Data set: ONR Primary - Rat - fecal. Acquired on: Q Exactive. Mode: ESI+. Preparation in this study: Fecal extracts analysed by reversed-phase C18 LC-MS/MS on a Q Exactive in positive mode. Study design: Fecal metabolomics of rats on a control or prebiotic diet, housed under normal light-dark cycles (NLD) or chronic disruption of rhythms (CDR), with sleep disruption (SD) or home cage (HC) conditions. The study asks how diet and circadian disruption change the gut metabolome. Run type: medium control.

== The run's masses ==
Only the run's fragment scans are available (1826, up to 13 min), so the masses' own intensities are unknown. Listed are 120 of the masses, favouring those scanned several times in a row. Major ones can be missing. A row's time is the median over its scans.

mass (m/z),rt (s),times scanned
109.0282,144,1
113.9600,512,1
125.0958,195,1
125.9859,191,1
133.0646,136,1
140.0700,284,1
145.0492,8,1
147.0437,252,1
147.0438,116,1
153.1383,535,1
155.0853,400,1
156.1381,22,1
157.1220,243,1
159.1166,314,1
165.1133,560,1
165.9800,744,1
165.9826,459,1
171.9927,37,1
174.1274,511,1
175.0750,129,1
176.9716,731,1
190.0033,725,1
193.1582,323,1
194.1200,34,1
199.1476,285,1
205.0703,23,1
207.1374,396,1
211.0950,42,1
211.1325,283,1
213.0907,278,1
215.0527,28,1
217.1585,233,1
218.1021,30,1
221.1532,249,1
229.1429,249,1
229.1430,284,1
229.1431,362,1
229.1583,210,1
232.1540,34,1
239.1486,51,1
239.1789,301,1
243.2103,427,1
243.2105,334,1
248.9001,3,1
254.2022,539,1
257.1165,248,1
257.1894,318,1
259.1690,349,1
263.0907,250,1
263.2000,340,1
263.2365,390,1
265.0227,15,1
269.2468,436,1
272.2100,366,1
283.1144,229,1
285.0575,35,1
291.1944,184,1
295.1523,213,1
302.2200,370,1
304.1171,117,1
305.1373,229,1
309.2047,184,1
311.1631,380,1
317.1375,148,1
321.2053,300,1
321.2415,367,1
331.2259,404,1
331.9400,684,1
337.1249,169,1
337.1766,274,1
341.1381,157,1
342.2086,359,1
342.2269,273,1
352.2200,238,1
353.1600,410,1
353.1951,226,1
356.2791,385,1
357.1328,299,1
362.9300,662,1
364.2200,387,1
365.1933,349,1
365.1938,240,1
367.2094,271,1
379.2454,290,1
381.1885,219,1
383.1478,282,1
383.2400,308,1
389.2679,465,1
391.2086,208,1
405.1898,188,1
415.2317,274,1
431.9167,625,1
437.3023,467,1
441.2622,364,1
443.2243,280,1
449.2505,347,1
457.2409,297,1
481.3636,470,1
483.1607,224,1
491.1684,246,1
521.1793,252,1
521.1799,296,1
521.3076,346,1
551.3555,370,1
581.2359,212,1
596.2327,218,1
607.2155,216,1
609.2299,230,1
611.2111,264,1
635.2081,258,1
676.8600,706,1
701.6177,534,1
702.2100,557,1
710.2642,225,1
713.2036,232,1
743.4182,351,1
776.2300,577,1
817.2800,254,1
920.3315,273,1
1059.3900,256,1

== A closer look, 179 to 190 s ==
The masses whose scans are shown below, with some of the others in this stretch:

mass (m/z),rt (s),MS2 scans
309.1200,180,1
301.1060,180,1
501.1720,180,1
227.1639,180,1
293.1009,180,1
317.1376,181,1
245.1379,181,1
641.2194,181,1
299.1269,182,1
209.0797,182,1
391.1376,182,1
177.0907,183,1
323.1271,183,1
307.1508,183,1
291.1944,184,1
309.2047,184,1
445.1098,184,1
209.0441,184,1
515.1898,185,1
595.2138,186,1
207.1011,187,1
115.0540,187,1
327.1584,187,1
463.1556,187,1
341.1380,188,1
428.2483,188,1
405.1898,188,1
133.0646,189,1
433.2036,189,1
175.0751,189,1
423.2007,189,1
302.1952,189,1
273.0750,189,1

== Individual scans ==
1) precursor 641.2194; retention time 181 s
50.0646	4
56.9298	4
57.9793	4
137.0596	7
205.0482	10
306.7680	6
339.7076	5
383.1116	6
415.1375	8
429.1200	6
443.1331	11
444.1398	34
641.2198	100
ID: Tentative composition C31H38NaO13+.
Candidates for C31H38O13 [M+Na]+, with the chance of each: COc1cc(C(O)C(CO)Oc2c(OC)cc(C3Oc4c(OC)cc(C(O)C(O)CO)cc4C3CO)cc2OC)ccc1O 10% | COc1cc(CC2(O)COC(c3cc(OC)c(OC(CO)C(O)c4ccc(O)c(OC)c4)c(OC)c3)C2(O)CO)ccc1O (in silico) 3% | other 87%
Fragment ions: m/z 137.0596 C8H9O2+ | m/z 383.1116 C21H19O7+ | m/z 443.1331 C23H23O9+ | m/z 641.2198 C31H38NaO13+ (precursor)

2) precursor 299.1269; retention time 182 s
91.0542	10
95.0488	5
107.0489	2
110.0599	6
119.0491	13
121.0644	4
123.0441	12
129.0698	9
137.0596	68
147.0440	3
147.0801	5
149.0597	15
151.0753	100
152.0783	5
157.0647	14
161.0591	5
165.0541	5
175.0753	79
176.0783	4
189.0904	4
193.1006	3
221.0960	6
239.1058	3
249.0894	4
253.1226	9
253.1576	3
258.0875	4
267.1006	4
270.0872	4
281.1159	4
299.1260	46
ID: Composition C18H19O4+; not identified further.
Fragment ions: m/z 91.0542 C7H7+ | m/z 95.0488 C6H7O+ | m/z 119.0491 C8H7O+ | m/z 121.0644 C8H9O+ | m/z 123.0441 C7H7O2+ | m/z 129.0698 C10H9+ | m/z 137.0596 C8H9O2+ | m/z 147.0801 C10H11O+ | m/z 149.0597 C9H9O2+ | m/z 151.0753 C9H11O2+ | m/z 157.0647 C11H9O+ | m/z 161.0591 C10H9O2+ | m/z 165.0541 C9H9O3+ | m/z 175.0753 C11H11O2+ | m/z 189.0904 C12H13O2+ | m/z 221.0960 C16H13O+ loss of C2H6O3 | m/z 253.1226 C17H17O2+ loss of CH2O2 | m/z 299.1260 C18H19O4+ (precursor)

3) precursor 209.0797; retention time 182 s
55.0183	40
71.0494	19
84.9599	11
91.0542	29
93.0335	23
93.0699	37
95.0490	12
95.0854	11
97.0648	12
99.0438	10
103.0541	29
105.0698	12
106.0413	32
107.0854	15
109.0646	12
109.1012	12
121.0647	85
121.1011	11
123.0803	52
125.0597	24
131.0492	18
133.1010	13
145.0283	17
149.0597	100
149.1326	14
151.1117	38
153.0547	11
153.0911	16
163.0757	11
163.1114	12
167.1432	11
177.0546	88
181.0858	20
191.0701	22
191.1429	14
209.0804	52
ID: Composition C11H13O4+; not identified further.
Fragment ions: m/z 55.0183 C3H3O+ | m/z 71.0494 C4H7O+ | m/z 91.0542 C7H7+ | m/z 93.0335 C6H5O+ | m/z 93.0699 C7H9+ | m/z 95.0490 C6H7O+ | m/z 95.0854 C7H11+ | m/z 97.0648 C6H9O+ | m/z 99.0438 C5H7O2+ | m/z 103.0541 C8H7+ | m/z 105.0698 C8H9+ | m/z 106.0413 C7H6O+• | m/z 107.0854 C8H11+ | m/z 109.0646 C7H9O+ | m/z 109.1012 C8H13+ loss of C3O4 | m/z 121.0647 C8H9O+ loss of C3H4O3 | m/z 121.1011 C9H13+ loss of C2O4 | m/z 123.0803 C8H11O+ loss of C3H2O3 | m/z 125.0597 C7H9O2+ loss of C4H4O2 | m/z 131.0492 C9H7O+ loss of C2H6O3 | m/z 145.0283 C9H5O2+ | m/z 149.0597 C9H9O2+ loss of C2H4O2 | m/z 153.0547 C8H9O3+ loss of C3H4O | m/z 153.0911 C9H13O2+ loss of C2O2 | m/z 163.0757 C10H11O2+ loss of CH2O2 | m/z 177.0546 C10H9O3+ loss of CH4O | m/z 181.0858 C10H13O3+ loss of CO | m/z 191.0701 C11H11O3+ loss of H2O | m/z 209.0804 C11H13O4+ (precursor)

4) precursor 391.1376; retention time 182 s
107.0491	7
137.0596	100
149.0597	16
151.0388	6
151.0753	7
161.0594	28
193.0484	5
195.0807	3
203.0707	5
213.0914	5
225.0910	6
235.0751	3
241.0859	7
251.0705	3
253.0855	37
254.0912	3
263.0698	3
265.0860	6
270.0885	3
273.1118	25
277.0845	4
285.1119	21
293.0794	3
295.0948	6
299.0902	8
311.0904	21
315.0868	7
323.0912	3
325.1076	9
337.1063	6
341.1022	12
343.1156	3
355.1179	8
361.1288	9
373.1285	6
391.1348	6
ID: Likely formula C20H22O8 ([M+H]+, ion C20H23O8+).
Candidates for C20H22O8 [M+H]+, with the chance of each: COc1cc(C2Oc3c(OC)cc(C(=O)C(O)CO)cc3C2CO)ccc1O 14% | other 86%
Fragment ions: m/z 107.0491 C7H7O+ | m/z 137.0596 C8H9O2+ | m/z 149.0597 C9H9O2+ | m/z 151.0388 C8H7O3+ | m/z 151.0753 C9H11O2+ | m/z 161.0594 C10H9O2+ | m/z 193.0484 C10H9O4+ | m/z 203.0707 C12H11O3+ | m/z 213.0914 C14H13O2+ | m/z 225.0910 C15H13O2+ | m/z 241.0859 C15H13O3+ | m/z 253.0855 C16H13O3+ | m/z 265.0860 C17H13O3+ | m/z 273.1118 C16H17O4+ | m/z 285.1119 C17H17O4+ | m/z 299.0902 C17H15O5+ loss of C3H8O3 | m/z 311.0904 C18H15O5+ | m/z 315.0868 C17H15O6+ loss of C3H8O2 | m/z 325.1076 C19H17O5+ | m/z 337.1063 C20H17O5+ loss of 3 H2O | m/z 341.1022 C19H17O6+ | m/z 355.1179 C20H19O6+ loss of 2 H2O | m/z 361.1288 C19H21O7+ loss of CH2O | m/z 373.1285 C20H21O7+ loss of H2O | m/z 391.1348 C20H23O8+ (precursor)

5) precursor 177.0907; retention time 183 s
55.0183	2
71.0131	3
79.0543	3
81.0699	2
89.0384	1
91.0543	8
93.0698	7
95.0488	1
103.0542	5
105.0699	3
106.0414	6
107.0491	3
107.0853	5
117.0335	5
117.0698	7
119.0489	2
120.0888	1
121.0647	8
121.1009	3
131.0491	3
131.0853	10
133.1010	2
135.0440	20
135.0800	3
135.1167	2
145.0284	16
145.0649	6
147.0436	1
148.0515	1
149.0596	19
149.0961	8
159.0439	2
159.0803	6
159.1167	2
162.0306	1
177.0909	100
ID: Composition C11H13O2+; not identified further.
Candidates for C11H14O3 [M+H-H2O]+, with the chance of each: Methoxyeugenol, C=CCc1cc(OC)c(O)c(OC)c1 11% | other 89%
Fragment ions: m/z 55.0183 C3H3O+ | m/z 71.0131 C3H3O2+ | m/z 79.0543 C6H7+ loss of C5H6O2 | m/z 81.0699 C6H9+ loss of C5H4O2 | m/z 89.0384 C7H5+ loss of C4H8O2 | m/z 91.0543 C7H7+ loss of C4H6O2 | m/z 93.0698 C7H9+ loss of C4H4O2 | m/z 95.0488 C6H7O+ loss of C5H6O | m/z 103.0542 C8H7+ loss of C3H6O2 | m/z 105.0699 C8H9+ loss of C3H4O2 | m/z 106.0414 C7H6O+• | m/z 107.0491 C7H7O+ loss of C4H6O | m/z 107.0853 C8H11+ loss of C3H2O2 | m/z 117.0335 C8H5O+ loss of C3H8O | m/z 117.0698 C9H9+ loss of C2H4O2 | m/z 119.0489 C8H7O+ loss of C3H6O | m/z 121.0647 C8H9O+ loss of C3H4O | m/z 121.1009 C9H13+ loss of C2O2 | m/z 131.0491 C9H7O+ loss of C2H6O | m/z 131.0853 C10H11+ loss of CH2O2 | m/z 133.1010 C10H13+ loss of CO2 | m/z 135.0440 C8H7O2+ loss of C3H6 | m/z 135.0800 C9H11O+ loss of C2H2O | m/z 145.0649 C10H9O+ loss of CH4O | m/z 147.0436 C9H7O2+ loss of C2H6 | m/z 149.0596 C9H9O2+ loss of C2H4 | m/z 149.0961 C10H13O+ loss of CO | m/z 159.0803 C11H11O+ loss of H2O | m/z 177.0909 C11H13O2+ (precursor)

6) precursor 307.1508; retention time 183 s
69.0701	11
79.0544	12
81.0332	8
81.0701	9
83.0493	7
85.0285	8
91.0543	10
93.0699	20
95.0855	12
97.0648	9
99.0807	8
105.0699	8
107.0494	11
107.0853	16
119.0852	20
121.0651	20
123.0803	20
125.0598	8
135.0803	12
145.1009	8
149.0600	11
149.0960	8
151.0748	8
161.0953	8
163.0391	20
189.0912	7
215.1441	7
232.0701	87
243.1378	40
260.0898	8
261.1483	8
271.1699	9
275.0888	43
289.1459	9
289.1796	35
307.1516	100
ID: Tentative composition C15H24NaO5+.
Fragment ions: m/z 69.0701 C5H9+ | m/z 79.0544 C6H7+ | m/z 81.0332 C5H5O+ | m/z 81.0701 C6H9+ | m/z 83.0493 C5H7O+ | m/z 85.0285 C4H5O2+ | m/z 91.0543 C7H7+ | m/z 93.0699 C7H9+ | m/z 95.0855 C7H11+ | m/z 97.0648 C6H9O+ | m/z 99.0807 C6H11O+ | m/z 105.0699 C8H9+ | m/z 107.0494 C7H7O+ | m/z 107.0853 C8H11+ | m/z 119.0852 C9H11+ | m/z 121.0651 C8H9O+ | m/z 123.0803 C8H11O+ | m/z 125.0598 C7H9O2+ | m/z 135.0803 C9H11O+ | m/z 145.1009 C11H13+ | m/z 149.0600 C9H9O2+ | m/z 149.0960 C10H13O+ | m/z 151.0748 C9H11O2+ | m/z 161.0953 C11H13O+ | m/z 163.0391 C9H7O3+ | m/z 189.0912 C12H13O2+ | m/z 307.1516 C15H24NaO5+ (precursor)

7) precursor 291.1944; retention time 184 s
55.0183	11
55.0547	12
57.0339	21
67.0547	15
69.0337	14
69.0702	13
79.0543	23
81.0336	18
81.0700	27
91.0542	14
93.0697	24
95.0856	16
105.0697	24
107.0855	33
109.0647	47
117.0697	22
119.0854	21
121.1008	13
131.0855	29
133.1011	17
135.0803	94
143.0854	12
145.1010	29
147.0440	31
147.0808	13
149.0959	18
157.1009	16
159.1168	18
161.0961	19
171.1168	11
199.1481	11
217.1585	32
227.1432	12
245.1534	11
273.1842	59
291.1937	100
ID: Composition C18H27O3+; not identified further.
Fragment ions: m/z 55.0183 C3H3O+ | m/z 55.0547 C4H7+ | m/z 57.0339 C3H5O+ | m/z 67.0547 C5H7+ | m/z 69.0337 C4H5O+ | m/z 69.0702 C5H9+ | m/z 79.0543 C6H7+ | m/z 81.0336 C5H5O+ | m/z 81.0700 C6H9+ | m/z 91.0542 C7H7+ | m/z 93.0697 C7H9+ | m/z 95.0856 C7H11+ | m/z 105.0697 C8H9+ | m/z 107.0855 C8H11+ | m/z 109.0647 C7H9O+ | m/z 117.0697 C9H9+ | m/z 119.0854 C9H11+ | m/z 121.1008 C9H13+ | m/z 131.0855 C10H11+ | m/z 133.1011 C10H13+ | m/z 135.0803 C9H11O+ | m/z 143.0854 C11H11+ | m/z 145.1010 C11H13+ | m/z 147.0440 C9H7O2+ | m/z 147.0808 C10H11O+ | m/z 149.0959 C10H13O+ | m/z 157.1009 C12H13+ | m/z 159.1168 C12H15+ | m/z 161.0961 C11H13O+ | m/z 171.1168 C13H15+ | m/z 199.1481 C15H19+ loss of C3H8O3 | m/z 217.1585 C15H21O+ loss of C3H6O2 | m/z 227.1432 C16H19O+ | m/z 245.1534 C16H21O2+ loss of C2H6O | m/z 273.1842 C18H25O2+ loss of H2O | m/z 291.1937 C18H27O3+ (precursor)

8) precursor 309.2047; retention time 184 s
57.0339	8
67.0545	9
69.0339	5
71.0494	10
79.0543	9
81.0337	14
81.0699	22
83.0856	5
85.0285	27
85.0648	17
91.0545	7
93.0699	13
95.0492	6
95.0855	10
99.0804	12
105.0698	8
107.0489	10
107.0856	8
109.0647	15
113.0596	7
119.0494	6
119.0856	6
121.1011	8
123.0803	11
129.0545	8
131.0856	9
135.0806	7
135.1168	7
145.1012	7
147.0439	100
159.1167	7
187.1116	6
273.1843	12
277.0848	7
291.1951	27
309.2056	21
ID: Composition C18H29O4+; not identified further.
Fragment ions: m/z 57.0339 C3H5O+ | m/z 67.0545 C5H7+ | m/z 69.0339 C4H5O+ | m/z 71.0494 C4H7O+ | m/z 79.0543 C6H7+ | m/z 81.0337 C5H5O+ | m/z 81.0699 C6H9+ | m/z 83.0856 C6H11+ | m/z 85.0285 C4H5O2+ | m/z 85.0648 C5H9O+ | m/z 91.0545 C7H7+ | m/z 93.0699 C7H9+ | m/z 95.0492 C6H7O+ | m/z 95.0855 C7H11+ | m/z 99.0804 C6H11O+ | m/z 105.0698 C8H9+ | m/z 107.0489 C7H7O+ | m/z 107.0856 C8H11+ | m/z 109.0647 C7H9O+ | m/z 113.0596 C6H9O2+ | m/z 119.0494 C8H7O+ | m/z 119.0856 C9H11+ | m/z 121.1011 C9H13+ | m/z 123.0803 C8H11O+ | m/z 129.0545 C6H9O3+ | m/z 131.0856 C10H11+ | m/z 135.0806 C9H11O+ | m/z 135.1168 C10H15+ | m/z 145.1012 C11H13+ | m/z 147.0439 C9H7O2+ | m/z 159.1167 C12H15+ | m/z 273.1843 C18H25O2+ loss of 2 H2O | m/z 291.1951 C18H27O3+ loss of H2O | m/z 309.2056 C18H29O4+ (precursor)

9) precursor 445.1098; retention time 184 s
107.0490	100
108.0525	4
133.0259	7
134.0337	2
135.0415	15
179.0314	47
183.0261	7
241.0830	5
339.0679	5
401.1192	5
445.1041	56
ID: Tentative formulas, best first: C20H22NaO10+, score 0.64. The first would be C20H22O10 as [M+Na]+. Assuming C20H22NaO10+: fragments: 401.1192 C19H22NaO8+, 339.0679 C13H16NaO9+, 241.0830 C13H14NaO3+, 183.0261 C6H8NaO5+, 179.0314 C7H8NaO4+, 135.0415 C6H8NaO2+, 133.0259 C6H6NaO2+, 107.0490 C7H7O+.

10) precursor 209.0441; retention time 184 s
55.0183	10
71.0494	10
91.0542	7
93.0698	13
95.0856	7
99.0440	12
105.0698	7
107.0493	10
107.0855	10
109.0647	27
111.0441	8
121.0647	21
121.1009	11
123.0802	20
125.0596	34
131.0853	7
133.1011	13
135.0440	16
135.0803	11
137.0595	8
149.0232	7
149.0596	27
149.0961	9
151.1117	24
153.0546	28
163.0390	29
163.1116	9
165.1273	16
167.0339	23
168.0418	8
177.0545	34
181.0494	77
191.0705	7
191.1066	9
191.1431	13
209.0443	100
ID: Composition C10H9O5+; not identified further.
Fragment ions: m/z 55.0183 C3H3O+ | m/z 91.0542 C7H7+ | m/z 93.0698 C7H9+ | m/z 107.0493 C7H7O+ | m/z 109.0647 C7H9O+ loss of C3O4 | m/z 111.0441 C6H7O2+ loss of C4H2O3 | m/z 121.0647 C8H9O+ loss of C2O4 | m/z 125.0596 C7H9O2+ loss of C3O3 | m/z 135.0440 C8H7O2+ loss of C2H2O3 | m/z 137.0595 C8H9O2+ loss of C2O3 | m/z 149.0232 C8H5O3+ loss of C2H4O2 | m/z 153.0546 C8H9O3+ loss of C2O2 | m/z 163.0390 C9H7O3+ loss of CH2O2 | m/z 167.0339 C8H7O4+ loss of C2H2O | m/z 168.0418 C8H8O4+• | m/z 181.0494 C9H9O4+ loss of CO | m/z 209.0443 C10H9O5+ (precursor)

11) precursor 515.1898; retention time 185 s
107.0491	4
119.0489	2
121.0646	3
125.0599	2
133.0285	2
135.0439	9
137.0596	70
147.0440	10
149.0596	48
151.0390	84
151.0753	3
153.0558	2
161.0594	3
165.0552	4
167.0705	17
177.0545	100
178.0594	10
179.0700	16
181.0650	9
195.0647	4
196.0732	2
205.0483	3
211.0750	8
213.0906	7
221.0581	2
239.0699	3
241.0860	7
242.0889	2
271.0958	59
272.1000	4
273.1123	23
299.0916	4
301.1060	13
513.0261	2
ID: Tentatively COc1cc(C(CO)C(=O)c2ccc(OC(CO)C(O)c3ccc(O)c(OC)c3)c(OC)c2)ccc1O or a related isomer (C27H30O10, [M+H]+).
Candidates for C27H30O10 [M+H]+, with the chance of each: COc1cc(C(CO)C(=O)c2ccc(OC(CO)C(O)c3ccc(O)c(OC)c3)c(OC)c2)ccc1O 34% | other 66%
Fragment ions: m/z 107.0491 C7H7O+ | m/z 135.0439 C8H7O2+ | m/z 137.0596 C8H9O2+ | m/z 147.0440 C9H7O2+ | m/z 149.0596 C9H9O2+ | m/z 151.0390 C8H7O3+ | m/z 165.0552 C9H9O3+ | m/z 167.0705 C9H11O3+ | m/z 177.0545 C10H9O3+ | m/z 179.0700 C10H11O3+ | m/z 181.0650 C13H9O+ | m/z 195.0647 C10H11O4+ | m/z 211.0750 C14H11O2+ | m/z 213.0906 C14H13O2+ | m/z 241.0860 C15H13O3+ | m/z 271.0958 C16H15O4+ | m/z 273.1123 C16H17O4+ | m/z 301.1060 C17H17O5+

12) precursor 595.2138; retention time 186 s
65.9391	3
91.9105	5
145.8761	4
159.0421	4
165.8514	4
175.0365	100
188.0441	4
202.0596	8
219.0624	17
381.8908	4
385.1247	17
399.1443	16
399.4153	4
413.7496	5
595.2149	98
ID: Likely formula C30H36O11 ([M+Na]+, ion C30H36NaO11+).
Candidates for C30H36O11 [M+Na]+, with the chance of each: COc1cc(C(O)C(CO)Oc2ccc(C(O)C(CO)Oc3ccc(C=CCO)cc3OC)cc2OC)ccc1O (in silico) 13% | COc1cc(C(O)C(CO)Oc2c(OC)cc(C3Oc4c(O)cc(CCCO)cc4C3CO)cc2OC)ccc1O (in silico) 6% | COc1cc(C(O)C(CO)Oc2ccc(C3OC(c4ccc(O)c(OC)c4)C(CO)C3CO)cc2OC)ccc1O 3% | COc1ccc(C(O)C(CO)Oc2c(OC)cc(C3Oc4c(O)cc(CCCO)cc4C3CO)cc2OC)cc1O 3% | other 75%
Fragment ions: m/z 175.0365 C8H8NaO3+ | m/z 219.0624 C10H12NaO4+ | m/z 385.1247 C19H22NaO7+ | m/z 399.1443 C22H23O7+ | m/z 595.2149 C30H36NaO11+ (precursor)

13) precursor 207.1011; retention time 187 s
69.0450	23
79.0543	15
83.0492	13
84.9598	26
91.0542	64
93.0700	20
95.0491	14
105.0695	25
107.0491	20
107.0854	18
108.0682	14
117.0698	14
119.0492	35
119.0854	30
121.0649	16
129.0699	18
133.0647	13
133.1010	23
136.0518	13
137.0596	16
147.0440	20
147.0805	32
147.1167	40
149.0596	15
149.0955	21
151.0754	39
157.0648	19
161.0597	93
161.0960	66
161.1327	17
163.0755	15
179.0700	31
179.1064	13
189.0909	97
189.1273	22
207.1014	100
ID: Composition C12H15O3+; not identified further.
Fragment ions: m/z 79.0543 C6H7+ | m/z 83.0492 C5H7O+ | m/z 91.0542 C7H7+ | m/z 93.0700 C7H9+ | m/z 95.0491 C6H7O+ | m/z 105.0695 C8H9+ | m/z 107.0491 C7H7O+ | m/z 107.0854 C8H11+ | m/z 117.0698 C9H9+ loss of C3H6O3 | m/z 119.0492 C8H7O+ loss of C4H8O2 | m/z 119.0854 C9H11+ loss of C3H4O3 | m/z 121.0649 C8H9O+ loss of C4H6O2 | m/z 129.0699 C10H9+ loss of C2H6O3 | m/z 133.0647 C9H9O+ loss of C3H6O2 | m/z 133.1010 C10H13+ loss of C2H2O3 | m/z 136.0518 C8H8O2+• | m/z 137.0596 C8H9O2+ loss of C4H6O | m/z 147.0440 C9H7O2+ loss of C3H8O | m/z 147.0805 C10H11O+ loss of C2H4O2 | m/z 149.0596 C9H9O2+ loss of C3H6O | m/z 149.0955 C10H13O+ loss of C2H2O2 | m/z 151.0754 C9H11O2+ loss of C3H4O | m/z 157.0648 C11H9O+ | m/z 161.0597 C10H9O2+ loss of C2H6O | m/z 161.0960 C11H13O+ loss of CH2O2 | m/z 163.0755 C10H11O2+ loss of C2H4O | m/z 179.0700 C10H11O3+ loss of C2H4 | m/z 179.1064 C11H15O2+ loss of CO | m/z 189.0909 C12H13O2+ loss of H2O | m/z 207.1014 C12H15O3+ (precursor)

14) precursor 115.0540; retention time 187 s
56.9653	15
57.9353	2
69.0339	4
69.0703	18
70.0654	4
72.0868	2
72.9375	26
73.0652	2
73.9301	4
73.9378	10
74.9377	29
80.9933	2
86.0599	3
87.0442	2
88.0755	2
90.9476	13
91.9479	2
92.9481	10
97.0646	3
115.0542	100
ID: Unassigned.

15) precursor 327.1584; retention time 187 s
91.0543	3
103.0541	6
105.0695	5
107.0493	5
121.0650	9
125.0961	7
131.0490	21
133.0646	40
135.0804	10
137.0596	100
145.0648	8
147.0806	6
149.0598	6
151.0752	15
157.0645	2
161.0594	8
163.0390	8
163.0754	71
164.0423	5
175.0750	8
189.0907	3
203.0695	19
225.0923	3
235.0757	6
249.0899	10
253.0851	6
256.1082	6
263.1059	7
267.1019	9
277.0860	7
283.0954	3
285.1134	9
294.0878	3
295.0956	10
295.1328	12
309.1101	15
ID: Composition C20H23O4+; not identified further.
Fragment ions: m/z 103.0541 C8H7+ | m/z 105.0695 C8H9+ | m/z 107.0493 C7H7O+ | m/z 121.0650 C8H9O+ | m/z 125.0961 C8H13O+ | m/z 131.0490 C9H7O+ | m/z 133.0646 C9H9O+ | m/z 135.0804 C9H11O+ | m/z 137.0596 C8H9O2+ | m/z 145.0648 C10H9O+ | m/z 147.0806 C10H11O+ | m/z 149.0598 C9H9O2+ | m/z 151.0752 C9H11O2+ | m/z 161.0594 C10H9O2+ | m/z 163.0390 C9H7O3+ | m/z 163.0754 C10H11O2+ | m/z 175.0750 C11H11O2+ | m/z 203.0695 C12H11O3+ | m/z 249.0899 C17H13O2+ | m/z 253.0851 C16H13O3+ loss of C4H10O | m/z 263.1059 C18H15O2+ | m/z 267.1019 C17H15O3+ loss of C3H8O | m/z 295.1328 C19H19O3+ loss of CH4O

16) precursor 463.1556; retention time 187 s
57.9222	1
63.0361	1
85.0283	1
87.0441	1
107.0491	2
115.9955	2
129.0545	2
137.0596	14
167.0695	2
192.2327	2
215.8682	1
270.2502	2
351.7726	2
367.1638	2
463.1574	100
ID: By mass alone: 129.0545 C6H9O3+, 107.0491 C7H7O+, 87.0441 C4H7O2+, 85.0283 C4H5O2+.

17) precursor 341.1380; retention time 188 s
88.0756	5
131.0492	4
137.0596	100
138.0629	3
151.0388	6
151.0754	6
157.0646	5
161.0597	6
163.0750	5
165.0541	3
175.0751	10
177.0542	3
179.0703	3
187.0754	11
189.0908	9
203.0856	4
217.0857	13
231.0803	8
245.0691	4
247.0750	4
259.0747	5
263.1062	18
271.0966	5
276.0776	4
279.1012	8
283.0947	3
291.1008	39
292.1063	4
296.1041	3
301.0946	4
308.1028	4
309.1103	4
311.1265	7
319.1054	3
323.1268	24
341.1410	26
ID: Composition C20H21O5+; not identified further.
Fragment ions: m/z 131.0492 C9H7O+ | m/z 137.0596 C8H9O2+ | m/z 151.0388 C8H7O3+ | m/z 151.0754 C9H11O2+ | m/z 157.0646 C11H9O+ | m/z 161.0597 C10H9O2+ | m/z 163.0750 C10H11O2+ | m/z 175.0751 C11H11O2+ | m/z 187.0754 C12H11O2+ | m/z 189.0908 C12H13O2+ | m/z 217.0857 C13H13O3+ | m/z 231.0803 C17H11O+ | m/z 259.0747 C18H11O2+ | m/z 263.1062 C18H15O2+ loss of C2H6O3 | m/z 271.0966 C16H15O4+ loss of C4H6O | m/z 279.1012 C18H15O3+ loss of C2H6O2 | m/z 291.1008 C19H15O3+ | m/z 311.1265 C19H19O4+ loss of CH2O | m/z 323.1268 C20H19O4+ loss of H2O | m/z 341.1410 C20H21O5+ (precursor)

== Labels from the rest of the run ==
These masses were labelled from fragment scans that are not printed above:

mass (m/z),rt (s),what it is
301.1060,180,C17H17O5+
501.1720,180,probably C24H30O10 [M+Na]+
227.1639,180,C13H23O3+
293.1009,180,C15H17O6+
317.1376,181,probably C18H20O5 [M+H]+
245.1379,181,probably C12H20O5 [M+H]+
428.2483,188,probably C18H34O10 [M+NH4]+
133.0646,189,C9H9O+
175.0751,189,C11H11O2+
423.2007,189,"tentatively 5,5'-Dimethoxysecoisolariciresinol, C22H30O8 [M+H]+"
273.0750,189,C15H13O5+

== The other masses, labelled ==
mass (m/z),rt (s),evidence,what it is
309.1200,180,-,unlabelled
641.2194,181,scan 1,tentatively C31H38NaO13+
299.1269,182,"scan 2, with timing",probably [M+H-H2O]+ of the molecule that gives 317.1376 (C18H20O5)
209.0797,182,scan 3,C11H13O4+
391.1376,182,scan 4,probably C20H22O8 [M+H]+
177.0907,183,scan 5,C11H13O2+
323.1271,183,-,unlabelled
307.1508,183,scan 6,tentatively C15H24NaO5+
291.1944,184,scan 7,C18H27O3+
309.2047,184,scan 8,C18H29O4+
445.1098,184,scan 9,unlabelled
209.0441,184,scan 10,C10H9O5+
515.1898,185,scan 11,"tentatively COc1cc(C(CO)C(=O)c2ccc(OC(CO)C(O)c3ccc(O)c(OC)c3)c(OC)c2)ccc1O or an isomer, C27H30O10 [M+H]+"
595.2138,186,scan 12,probably C30H36O11 [M+Na]+
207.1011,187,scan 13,C12H15O3+
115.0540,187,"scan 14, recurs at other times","unlabelled (perhaps background, or a peak's tail)"
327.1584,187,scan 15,C20H23O4+
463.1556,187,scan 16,unlabelled
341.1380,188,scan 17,C20H21O5+
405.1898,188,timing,"probably [M+H-H2O]+ of the molecule that gives 423.2007 (tentatively 5,5'-Dimethoxysecoisolariciresinol)"
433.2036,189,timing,probably [M+Na]+ of the molecule that gives 428.2483 (C18H34O10)
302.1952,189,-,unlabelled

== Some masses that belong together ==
- At 181 s, 2 masses probably come from one molecule, C18H20O5: 317.1376 [M+H]+ and 299.1269 [M+H-H2O]+.
- At 188 s, 2 masses probably come from one molecule, C18H34O10: 428.2483 [M+NH4]+ and 433.2036 [M+Na]+.
- At 189 s, 2 masses probably come from one molecule, tentatively 5,5'-Dimethoxysecoisolariciresinol (C22H30O8): 423.2007 [M+H]+ and 405.1898 [M+H-H2O]+.